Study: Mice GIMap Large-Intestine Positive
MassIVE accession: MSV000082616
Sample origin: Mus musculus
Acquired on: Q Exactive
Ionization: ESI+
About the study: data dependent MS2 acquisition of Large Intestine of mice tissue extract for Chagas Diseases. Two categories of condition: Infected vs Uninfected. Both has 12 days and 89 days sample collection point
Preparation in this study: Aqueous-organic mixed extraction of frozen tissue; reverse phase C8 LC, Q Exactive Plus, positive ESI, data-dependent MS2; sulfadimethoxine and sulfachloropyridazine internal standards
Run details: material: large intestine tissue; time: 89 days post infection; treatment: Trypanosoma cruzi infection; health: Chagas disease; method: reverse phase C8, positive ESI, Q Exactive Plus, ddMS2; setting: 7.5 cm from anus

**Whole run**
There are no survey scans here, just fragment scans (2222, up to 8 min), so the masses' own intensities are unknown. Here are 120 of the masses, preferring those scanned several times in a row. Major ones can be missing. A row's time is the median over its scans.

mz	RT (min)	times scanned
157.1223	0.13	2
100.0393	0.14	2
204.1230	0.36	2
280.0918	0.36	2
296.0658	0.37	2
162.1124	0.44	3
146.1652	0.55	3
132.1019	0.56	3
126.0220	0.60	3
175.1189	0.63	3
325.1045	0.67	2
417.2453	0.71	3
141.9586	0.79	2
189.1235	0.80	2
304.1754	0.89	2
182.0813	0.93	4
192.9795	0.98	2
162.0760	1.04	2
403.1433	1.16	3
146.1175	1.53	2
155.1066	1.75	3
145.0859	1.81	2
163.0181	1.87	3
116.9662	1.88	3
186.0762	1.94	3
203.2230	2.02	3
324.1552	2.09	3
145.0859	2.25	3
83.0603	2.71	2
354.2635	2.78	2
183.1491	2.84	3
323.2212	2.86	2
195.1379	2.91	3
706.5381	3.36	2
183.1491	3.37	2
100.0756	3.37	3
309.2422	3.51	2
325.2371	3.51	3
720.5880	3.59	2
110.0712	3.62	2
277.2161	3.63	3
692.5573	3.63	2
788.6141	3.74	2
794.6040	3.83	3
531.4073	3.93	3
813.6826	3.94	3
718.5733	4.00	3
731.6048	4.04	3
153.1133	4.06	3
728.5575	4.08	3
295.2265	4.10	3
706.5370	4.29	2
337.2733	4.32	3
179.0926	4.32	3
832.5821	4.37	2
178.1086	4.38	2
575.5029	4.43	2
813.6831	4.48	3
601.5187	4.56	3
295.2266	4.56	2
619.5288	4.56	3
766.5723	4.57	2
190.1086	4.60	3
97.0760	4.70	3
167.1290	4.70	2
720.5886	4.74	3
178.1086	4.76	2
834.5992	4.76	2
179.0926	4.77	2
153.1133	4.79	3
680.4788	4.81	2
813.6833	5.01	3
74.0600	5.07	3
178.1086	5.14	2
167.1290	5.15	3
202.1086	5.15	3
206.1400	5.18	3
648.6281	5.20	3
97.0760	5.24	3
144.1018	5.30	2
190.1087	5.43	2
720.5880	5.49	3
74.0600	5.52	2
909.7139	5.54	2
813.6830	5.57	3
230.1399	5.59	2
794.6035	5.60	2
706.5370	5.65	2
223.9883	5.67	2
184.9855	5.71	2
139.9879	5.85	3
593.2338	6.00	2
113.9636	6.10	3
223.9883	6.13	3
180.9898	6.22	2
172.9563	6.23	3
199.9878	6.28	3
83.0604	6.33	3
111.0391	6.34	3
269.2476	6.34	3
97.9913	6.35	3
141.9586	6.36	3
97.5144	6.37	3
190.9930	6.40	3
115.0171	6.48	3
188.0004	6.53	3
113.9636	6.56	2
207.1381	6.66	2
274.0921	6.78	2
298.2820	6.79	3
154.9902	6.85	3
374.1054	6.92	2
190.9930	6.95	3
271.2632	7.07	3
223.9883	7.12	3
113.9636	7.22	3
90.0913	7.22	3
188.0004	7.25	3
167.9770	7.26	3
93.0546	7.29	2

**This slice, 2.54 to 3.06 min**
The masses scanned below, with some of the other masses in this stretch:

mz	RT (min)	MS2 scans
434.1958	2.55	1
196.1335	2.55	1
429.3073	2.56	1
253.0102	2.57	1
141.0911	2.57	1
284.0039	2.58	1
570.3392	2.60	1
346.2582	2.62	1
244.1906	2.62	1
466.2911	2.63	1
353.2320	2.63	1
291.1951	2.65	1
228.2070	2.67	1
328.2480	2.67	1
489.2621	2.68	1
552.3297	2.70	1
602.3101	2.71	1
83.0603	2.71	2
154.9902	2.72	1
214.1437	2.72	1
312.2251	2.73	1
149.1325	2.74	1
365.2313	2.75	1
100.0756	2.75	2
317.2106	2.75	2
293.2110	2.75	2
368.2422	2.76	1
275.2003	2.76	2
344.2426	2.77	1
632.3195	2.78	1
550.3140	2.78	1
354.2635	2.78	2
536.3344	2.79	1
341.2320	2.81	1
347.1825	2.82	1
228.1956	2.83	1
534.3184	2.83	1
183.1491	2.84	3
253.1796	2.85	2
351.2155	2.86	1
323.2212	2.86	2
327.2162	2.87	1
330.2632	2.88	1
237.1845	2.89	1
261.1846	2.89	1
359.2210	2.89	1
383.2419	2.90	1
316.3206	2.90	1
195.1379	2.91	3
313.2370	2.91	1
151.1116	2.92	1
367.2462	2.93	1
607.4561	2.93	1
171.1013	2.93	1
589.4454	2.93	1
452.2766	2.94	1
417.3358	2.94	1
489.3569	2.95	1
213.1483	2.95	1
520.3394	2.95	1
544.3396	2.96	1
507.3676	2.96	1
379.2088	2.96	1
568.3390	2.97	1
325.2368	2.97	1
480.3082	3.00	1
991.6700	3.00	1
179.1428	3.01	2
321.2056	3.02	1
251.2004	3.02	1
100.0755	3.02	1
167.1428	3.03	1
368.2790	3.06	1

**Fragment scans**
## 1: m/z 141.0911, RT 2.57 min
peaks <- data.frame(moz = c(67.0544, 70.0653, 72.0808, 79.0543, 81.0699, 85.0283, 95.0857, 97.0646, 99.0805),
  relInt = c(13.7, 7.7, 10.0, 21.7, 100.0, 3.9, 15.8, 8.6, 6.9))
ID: Assigned ions: 99.0805 C6H11O+, 97.0646 C6H9O+, 95.0857 C7H11+, 81.0699 C6H9+, 79.0543 C6H7+, 67.0544 C5H7+. The ion is C8H13O2+. Confidence 1.00.

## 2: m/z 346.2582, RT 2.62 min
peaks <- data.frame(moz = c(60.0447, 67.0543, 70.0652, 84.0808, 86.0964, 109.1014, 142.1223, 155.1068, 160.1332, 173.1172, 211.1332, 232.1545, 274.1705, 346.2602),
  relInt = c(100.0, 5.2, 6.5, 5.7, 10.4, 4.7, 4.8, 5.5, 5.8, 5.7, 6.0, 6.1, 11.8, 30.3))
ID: Tentative composition C18H36NO5+. This ion alone may not settle the call. Confidence 0.75.

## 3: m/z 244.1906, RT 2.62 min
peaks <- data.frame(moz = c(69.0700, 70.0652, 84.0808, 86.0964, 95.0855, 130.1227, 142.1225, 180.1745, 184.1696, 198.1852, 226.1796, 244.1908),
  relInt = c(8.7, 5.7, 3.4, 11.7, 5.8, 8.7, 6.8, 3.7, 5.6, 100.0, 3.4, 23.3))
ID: Fragments: 198.1852 C12H24NO+, 86.0964 C5H12N+. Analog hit: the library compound | CCC=CCCCNC(C(=O)O)C(C)C | [M+H]+ | delta +30.0106 | +CH2O. (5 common, 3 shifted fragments) Ion C13H26NO3+, neutral C13H25NO3. The link is tentative.

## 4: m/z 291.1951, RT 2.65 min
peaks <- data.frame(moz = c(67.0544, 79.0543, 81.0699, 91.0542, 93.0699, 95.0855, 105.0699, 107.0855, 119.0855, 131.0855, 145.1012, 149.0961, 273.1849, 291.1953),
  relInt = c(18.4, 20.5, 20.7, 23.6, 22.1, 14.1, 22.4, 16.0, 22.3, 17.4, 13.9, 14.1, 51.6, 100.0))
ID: Fragment formulas: 273.1849 C18H25O2+, 119.0855 C9H11+, 105.0699 C8H9+, 91.0542 C7H7+. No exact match. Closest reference: Prostaglandin A1, CCCCCC(O)C=CC1C=CC(=O)C1CCCCCCC(=O)O ([M+H-H2O]+ 319.2268), shifted by -28.0313 (-C2H4). 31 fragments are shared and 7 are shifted. Ion formula C18H27O3+. The scaffold is a hypothesis.

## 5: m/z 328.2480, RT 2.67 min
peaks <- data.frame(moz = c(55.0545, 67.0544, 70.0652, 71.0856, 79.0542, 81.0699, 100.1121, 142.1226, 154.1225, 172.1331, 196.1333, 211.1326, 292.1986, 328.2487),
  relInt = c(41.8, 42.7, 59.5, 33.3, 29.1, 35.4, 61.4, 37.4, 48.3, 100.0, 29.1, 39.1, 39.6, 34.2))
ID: Assigned product ions: 172.1331 C9H18NO2+, 154.1225 C9H16NO+, 100.1121 C6H14N+, 70.0652 C4H8N+. Tentative composition C18H34NO4+. Confidence 0.64.

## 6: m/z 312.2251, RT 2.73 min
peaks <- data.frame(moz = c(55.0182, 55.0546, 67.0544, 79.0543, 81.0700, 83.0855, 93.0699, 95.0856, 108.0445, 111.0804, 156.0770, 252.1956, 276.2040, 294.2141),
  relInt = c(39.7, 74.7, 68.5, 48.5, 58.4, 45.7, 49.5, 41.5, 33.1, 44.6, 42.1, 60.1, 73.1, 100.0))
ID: The ion is C18H31O4+. The selected precursor is its M+1 isotope peak. Confidence 0.98.

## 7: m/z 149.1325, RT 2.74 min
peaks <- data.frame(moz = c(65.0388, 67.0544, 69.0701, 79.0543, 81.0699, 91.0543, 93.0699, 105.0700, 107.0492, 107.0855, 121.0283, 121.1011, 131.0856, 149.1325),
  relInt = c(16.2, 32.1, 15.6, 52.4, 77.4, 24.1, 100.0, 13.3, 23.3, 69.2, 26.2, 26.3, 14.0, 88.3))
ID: Peaks explained: 93.0699 C7H9+, 81.0699 C6H9+. The ion is C11H17+. Confidence 1.00.

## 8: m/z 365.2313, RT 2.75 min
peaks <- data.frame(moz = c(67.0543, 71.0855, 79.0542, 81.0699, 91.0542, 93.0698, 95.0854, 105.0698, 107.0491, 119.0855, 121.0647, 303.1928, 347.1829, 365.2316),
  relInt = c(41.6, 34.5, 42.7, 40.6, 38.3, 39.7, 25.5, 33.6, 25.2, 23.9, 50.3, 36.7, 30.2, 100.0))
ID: Tentative composition C21H33O5+. This scan alone may not settle the call. Confidence 0.62.

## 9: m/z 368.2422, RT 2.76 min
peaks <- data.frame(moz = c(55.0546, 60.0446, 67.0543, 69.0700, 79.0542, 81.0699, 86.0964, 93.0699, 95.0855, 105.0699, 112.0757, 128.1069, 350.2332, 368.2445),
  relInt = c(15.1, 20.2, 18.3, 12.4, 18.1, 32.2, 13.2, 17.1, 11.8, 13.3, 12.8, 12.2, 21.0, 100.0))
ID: Fragments: 350.2332 C20H32NO4+, 81.0699 C6H9+, 60.0446 C2H6NO+. Tentative composition C20H34NO5+. Confidence 0.54.

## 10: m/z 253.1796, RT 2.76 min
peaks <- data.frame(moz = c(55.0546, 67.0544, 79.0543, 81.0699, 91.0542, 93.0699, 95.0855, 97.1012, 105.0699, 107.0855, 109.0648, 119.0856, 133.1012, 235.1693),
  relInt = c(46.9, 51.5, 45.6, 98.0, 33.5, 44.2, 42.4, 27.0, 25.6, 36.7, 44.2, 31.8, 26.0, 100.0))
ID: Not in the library, but it fragments like FA 18:3;O offset by -42.0470 = -C3H6. (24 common, 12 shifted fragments) That gives C15H24O3 ([M+H]+). Most simply C3H6 fewer (shorter chain), position undetermined. The scaffold is a hypothesis.

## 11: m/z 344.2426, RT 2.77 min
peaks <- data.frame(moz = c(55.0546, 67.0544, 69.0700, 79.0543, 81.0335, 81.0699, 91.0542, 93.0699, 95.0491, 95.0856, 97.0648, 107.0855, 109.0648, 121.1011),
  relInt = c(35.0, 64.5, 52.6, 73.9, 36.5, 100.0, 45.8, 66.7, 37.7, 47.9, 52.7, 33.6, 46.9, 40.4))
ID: Assigned product ions: 81.0699 C6H9+, 79.0543 C6H7+. The ion is C18H34NO5+. Confidence 1.00.

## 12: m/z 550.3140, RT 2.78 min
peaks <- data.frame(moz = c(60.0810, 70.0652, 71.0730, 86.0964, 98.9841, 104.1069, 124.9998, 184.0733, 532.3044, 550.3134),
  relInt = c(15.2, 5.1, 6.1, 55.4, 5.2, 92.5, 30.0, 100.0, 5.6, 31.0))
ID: The ion is C26H49NO9P+. Confidence 0.93.

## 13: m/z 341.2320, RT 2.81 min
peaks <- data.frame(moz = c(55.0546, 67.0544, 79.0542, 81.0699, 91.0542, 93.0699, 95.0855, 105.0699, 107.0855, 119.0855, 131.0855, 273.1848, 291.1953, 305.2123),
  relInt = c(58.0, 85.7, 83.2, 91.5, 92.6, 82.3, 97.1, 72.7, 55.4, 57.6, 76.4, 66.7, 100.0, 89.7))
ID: The ion is C19H33O5+. This ion alone may not settle the call. Confidence 0.98.

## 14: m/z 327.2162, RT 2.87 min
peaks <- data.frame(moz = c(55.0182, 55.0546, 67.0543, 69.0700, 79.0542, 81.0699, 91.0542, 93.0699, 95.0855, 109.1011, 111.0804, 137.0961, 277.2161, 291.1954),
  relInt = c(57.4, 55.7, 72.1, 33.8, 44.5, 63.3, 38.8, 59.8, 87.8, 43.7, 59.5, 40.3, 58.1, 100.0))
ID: Assigned ions: 291.1954 C18H27O3+, 95.0855 C7H11+, 81.0699 C6H9+, 67.0543 C5H7+. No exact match. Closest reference: FA 18:2;O3 ([M+H-H2O]+ 311.2217), shifted by +15.9949 (+O). (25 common, 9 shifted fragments) That gives C18H31O5+. The link is tentative.

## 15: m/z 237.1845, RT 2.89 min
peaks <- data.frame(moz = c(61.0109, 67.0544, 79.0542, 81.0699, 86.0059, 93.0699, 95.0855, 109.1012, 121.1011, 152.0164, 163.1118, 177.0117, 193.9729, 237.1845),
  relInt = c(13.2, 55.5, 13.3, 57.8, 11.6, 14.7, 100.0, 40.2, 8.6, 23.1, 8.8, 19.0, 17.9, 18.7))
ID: Fragments: 95.0855 C7H11+, 81.0699 C6H9+. The ion is C15H25O2+. Confidence 1.00.

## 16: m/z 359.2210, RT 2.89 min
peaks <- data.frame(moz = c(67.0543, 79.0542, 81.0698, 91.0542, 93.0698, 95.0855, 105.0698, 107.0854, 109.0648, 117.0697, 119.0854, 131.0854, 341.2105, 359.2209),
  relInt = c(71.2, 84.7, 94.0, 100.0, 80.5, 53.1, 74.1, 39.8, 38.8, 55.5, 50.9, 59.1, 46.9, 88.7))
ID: Assigned product ions: 91.0542 C7H7+, 81.0698 C6H9+, 79.0542 C6H7+. The ion is C22H31O4+. Confidence 1.00.

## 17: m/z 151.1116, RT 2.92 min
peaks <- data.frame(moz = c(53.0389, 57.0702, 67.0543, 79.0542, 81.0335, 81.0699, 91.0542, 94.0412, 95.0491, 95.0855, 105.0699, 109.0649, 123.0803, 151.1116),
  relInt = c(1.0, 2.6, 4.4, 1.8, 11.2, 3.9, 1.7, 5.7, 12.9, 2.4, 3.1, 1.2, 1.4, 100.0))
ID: Peaks explained: 95.0491 C6H7O+, 81.0335 C5H5O+, 67.0543 C5H7+. The ion is C10H15O+. Confidence 1.00.

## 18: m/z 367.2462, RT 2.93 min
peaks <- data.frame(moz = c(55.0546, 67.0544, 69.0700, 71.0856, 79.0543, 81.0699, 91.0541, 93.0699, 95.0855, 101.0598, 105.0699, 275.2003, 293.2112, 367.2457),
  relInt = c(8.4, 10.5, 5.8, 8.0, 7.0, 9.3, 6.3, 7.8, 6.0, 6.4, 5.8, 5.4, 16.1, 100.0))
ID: Assigned ions: 293.2112 C18H29O3+, 67.0544 C5H7+. The ion is C21H35O5+. Confidence 0.96.

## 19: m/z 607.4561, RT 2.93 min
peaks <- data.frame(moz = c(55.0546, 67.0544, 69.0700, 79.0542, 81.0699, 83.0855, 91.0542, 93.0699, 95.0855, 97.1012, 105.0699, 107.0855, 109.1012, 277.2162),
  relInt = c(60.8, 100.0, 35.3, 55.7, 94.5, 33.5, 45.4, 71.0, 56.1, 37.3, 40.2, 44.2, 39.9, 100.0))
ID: The ion is C36H63O7+. This ion alone may not settle the call. Confidence 0.91.

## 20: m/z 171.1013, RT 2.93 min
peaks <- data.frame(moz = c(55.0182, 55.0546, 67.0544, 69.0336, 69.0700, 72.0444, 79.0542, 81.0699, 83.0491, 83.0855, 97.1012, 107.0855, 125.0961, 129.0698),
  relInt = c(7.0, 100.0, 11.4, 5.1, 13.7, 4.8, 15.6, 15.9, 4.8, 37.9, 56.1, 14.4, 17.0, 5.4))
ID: Fragments: 125.0961 C8H13O+, 97.1012 C7H13+, 83.0855 C6H11+, 81.0699 C6H9+, 79.0542 C6H7+, 55.0546 C4H7+. The ion is C9H15O3+. Confidence 1.00.

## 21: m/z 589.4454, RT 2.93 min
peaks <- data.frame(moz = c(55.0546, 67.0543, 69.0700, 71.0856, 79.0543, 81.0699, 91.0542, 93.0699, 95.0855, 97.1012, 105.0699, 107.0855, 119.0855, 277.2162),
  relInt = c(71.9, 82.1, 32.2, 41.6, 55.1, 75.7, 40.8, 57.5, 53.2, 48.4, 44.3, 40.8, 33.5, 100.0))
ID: Assigned product ions: 277.2162 C18H29O2+, 67.0543 C5H7+. The ion is C36H61O6+. Confidence 0.99.

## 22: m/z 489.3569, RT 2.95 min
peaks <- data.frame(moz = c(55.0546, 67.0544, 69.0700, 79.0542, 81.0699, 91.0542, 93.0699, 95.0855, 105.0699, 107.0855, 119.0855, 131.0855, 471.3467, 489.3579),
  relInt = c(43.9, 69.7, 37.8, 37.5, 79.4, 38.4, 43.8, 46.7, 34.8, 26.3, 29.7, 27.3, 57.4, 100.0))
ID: Peaks explained: 471.3467 C30H47O4+, 95.0855 C7H11+, 81.0699 C6H9+, 67.0544 C5H7+. The ion is C30H49O5+. Confidence 0.99.

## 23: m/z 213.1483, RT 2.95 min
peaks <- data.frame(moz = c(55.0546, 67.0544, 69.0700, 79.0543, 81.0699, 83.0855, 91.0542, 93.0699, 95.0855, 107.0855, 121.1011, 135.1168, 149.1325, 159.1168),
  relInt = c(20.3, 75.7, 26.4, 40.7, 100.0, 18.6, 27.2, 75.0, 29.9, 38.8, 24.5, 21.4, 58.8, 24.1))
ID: Assigned product ions: 149.1325 C11H17+, 93.0699 C7H9+, 81.0699 C6H9+, 67.0544 C5H7+. The ion is C12H21O3+. Confidence 1.00.

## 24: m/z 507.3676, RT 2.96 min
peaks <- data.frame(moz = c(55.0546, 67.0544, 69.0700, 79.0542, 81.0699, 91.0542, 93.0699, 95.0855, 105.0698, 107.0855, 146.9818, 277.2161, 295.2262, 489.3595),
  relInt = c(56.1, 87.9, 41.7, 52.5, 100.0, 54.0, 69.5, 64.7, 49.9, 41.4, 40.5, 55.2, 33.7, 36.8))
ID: Assigned product ions: 81.0699 C6H9+, 67.0544 C5H7+. The ion is best explained as C30H51O6+.

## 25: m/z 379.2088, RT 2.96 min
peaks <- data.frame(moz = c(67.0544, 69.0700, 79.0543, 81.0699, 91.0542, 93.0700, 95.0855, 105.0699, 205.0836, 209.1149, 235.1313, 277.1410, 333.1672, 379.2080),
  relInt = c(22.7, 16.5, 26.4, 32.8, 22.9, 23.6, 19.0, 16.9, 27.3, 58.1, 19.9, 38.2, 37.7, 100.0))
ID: Assigned ions: 333.1672 C17H26NaO5+, 277.1410 C14H22NaO4+, 209.1149 C10H18NaO3+, 81.0699 C6H9+. Tentatively the lipid FA 18:3;O4 methyl ester (C19H32O6, [M+Na]+). Confidence 0.54.

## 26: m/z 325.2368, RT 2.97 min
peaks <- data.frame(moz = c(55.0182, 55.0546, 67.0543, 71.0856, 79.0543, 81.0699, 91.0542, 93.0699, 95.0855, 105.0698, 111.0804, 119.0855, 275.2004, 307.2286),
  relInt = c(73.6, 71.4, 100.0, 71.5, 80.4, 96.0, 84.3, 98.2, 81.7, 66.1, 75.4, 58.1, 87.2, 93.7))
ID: Assigned ions: 93.0699 C7H9+, 81.0699 C6H9+, 67.0543 C5H7+. The ion is C19H33O4+. Confidence 1.00.

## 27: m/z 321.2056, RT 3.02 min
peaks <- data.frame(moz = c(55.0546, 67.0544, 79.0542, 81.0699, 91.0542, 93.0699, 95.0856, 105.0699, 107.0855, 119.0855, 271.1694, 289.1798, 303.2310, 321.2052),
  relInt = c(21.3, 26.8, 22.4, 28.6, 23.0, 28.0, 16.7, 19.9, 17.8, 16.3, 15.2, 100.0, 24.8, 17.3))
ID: Fragment formulas: 289.1798 C18H25O3+, 93.0699 C7H9+, 81.0699 C6H9+. The ion is C19H29O4+. Confidence 1.00.

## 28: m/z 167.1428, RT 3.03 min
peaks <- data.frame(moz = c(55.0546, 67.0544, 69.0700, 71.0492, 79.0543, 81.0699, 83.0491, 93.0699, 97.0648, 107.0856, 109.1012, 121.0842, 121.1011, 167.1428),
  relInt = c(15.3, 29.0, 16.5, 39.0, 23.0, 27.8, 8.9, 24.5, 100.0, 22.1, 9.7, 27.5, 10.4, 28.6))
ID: Fragment formulas: 97.0648 C6H9O+, 93.0699 C7H9+, 81.0699 C6H9+, 79.0543 C6H7+, 71.0492 C4H7O+, 67.0544 C5H7+. Likely formula C11H18O ([M+H]+, ion C11H19O+). Confidence 0.75.
Chance of each structure for C11H18O [M+H]+:
undeca-1,3,5-trien-1-ol, CCCCCC=CC=CC=CO, p=0.18
undec-1-yn-5-one, C#CCCC(=O)CCCCCC, p=0.08
undeca-3,5-dien-2-one, CCCCCC=CC=CC(C)=O, p=0.08
none of these, p=0.66

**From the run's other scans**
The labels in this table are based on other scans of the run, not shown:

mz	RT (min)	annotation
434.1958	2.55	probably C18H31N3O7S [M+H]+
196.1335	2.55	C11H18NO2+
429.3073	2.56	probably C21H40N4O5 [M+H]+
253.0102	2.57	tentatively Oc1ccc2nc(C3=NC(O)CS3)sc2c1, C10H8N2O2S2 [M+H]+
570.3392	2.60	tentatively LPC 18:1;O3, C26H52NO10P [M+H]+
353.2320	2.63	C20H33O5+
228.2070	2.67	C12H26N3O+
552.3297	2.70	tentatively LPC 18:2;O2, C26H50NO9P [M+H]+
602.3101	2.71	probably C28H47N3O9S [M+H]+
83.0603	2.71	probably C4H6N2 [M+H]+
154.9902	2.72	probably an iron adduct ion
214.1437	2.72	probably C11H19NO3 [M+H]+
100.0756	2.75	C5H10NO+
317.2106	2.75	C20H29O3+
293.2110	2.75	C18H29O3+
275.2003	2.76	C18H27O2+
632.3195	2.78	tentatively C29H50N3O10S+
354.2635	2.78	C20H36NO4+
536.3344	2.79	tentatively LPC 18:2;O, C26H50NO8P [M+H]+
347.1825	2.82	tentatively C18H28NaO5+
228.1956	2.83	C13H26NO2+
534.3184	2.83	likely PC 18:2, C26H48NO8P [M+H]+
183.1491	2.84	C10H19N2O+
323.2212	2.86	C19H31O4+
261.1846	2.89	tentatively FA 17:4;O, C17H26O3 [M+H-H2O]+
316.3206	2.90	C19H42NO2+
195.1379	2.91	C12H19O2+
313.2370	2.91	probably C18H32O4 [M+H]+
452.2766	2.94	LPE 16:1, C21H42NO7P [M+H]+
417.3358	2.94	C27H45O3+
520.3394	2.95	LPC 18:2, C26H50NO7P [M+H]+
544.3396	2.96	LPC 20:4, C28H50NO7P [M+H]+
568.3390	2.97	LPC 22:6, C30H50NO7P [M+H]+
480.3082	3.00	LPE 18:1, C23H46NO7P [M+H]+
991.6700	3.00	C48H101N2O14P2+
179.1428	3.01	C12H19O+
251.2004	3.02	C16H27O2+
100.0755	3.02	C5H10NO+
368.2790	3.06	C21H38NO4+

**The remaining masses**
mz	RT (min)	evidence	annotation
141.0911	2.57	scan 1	C8H13O2+
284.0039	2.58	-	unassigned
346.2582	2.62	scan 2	tentatively C18H36NO5+
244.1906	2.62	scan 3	probably C13H25NO3 [M+H]+
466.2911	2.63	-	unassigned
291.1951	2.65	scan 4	C18H27O3+
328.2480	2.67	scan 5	tentatively C18H34NO4+
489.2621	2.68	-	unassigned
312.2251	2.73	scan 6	perhaps an isotope peak of C18H31O4+
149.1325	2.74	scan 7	C11H17+
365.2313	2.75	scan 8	tentatively C21H33O5+
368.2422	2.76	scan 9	tentatively C20H34NO5+
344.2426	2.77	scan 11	C18H34NO5+
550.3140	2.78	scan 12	C26H49NO9P+
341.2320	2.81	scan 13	probably C19H33O5+
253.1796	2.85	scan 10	probably C15H24O3 [M+H]+
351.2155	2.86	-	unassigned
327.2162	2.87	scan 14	C18H31O5+
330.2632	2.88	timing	probably [M+NH4]+ of the molecule that gives 313.2370 (C18H32O4)
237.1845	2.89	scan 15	C15H25O2+
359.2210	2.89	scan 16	C22H31O4+
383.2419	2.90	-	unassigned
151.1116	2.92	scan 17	C10H15O+
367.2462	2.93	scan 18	C21H35O5+
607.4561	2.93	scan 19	probably C36H63O7+
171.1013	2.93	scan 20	C9H15O3+
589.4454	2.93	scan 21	C36H61O6+
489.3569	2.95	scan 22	C30H49O5+
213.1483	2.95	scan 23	C12H21O3+
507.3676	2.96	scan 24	C30H51O6+
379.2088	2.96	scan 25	tentatively FA 18:3;O4 methyl ester, C19H32O6 [M+Na]+
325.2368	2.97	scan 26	C19H33O4+
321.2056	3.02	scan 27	C19H29O4+
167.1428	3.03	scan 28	probably C11H18O [M+H]+

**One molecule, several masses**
- At 2.91 min, 2 masses probably come from one molecule, C18H32O4: 313.2370 [M+H]+ and 330.2632 [M+NH4]+.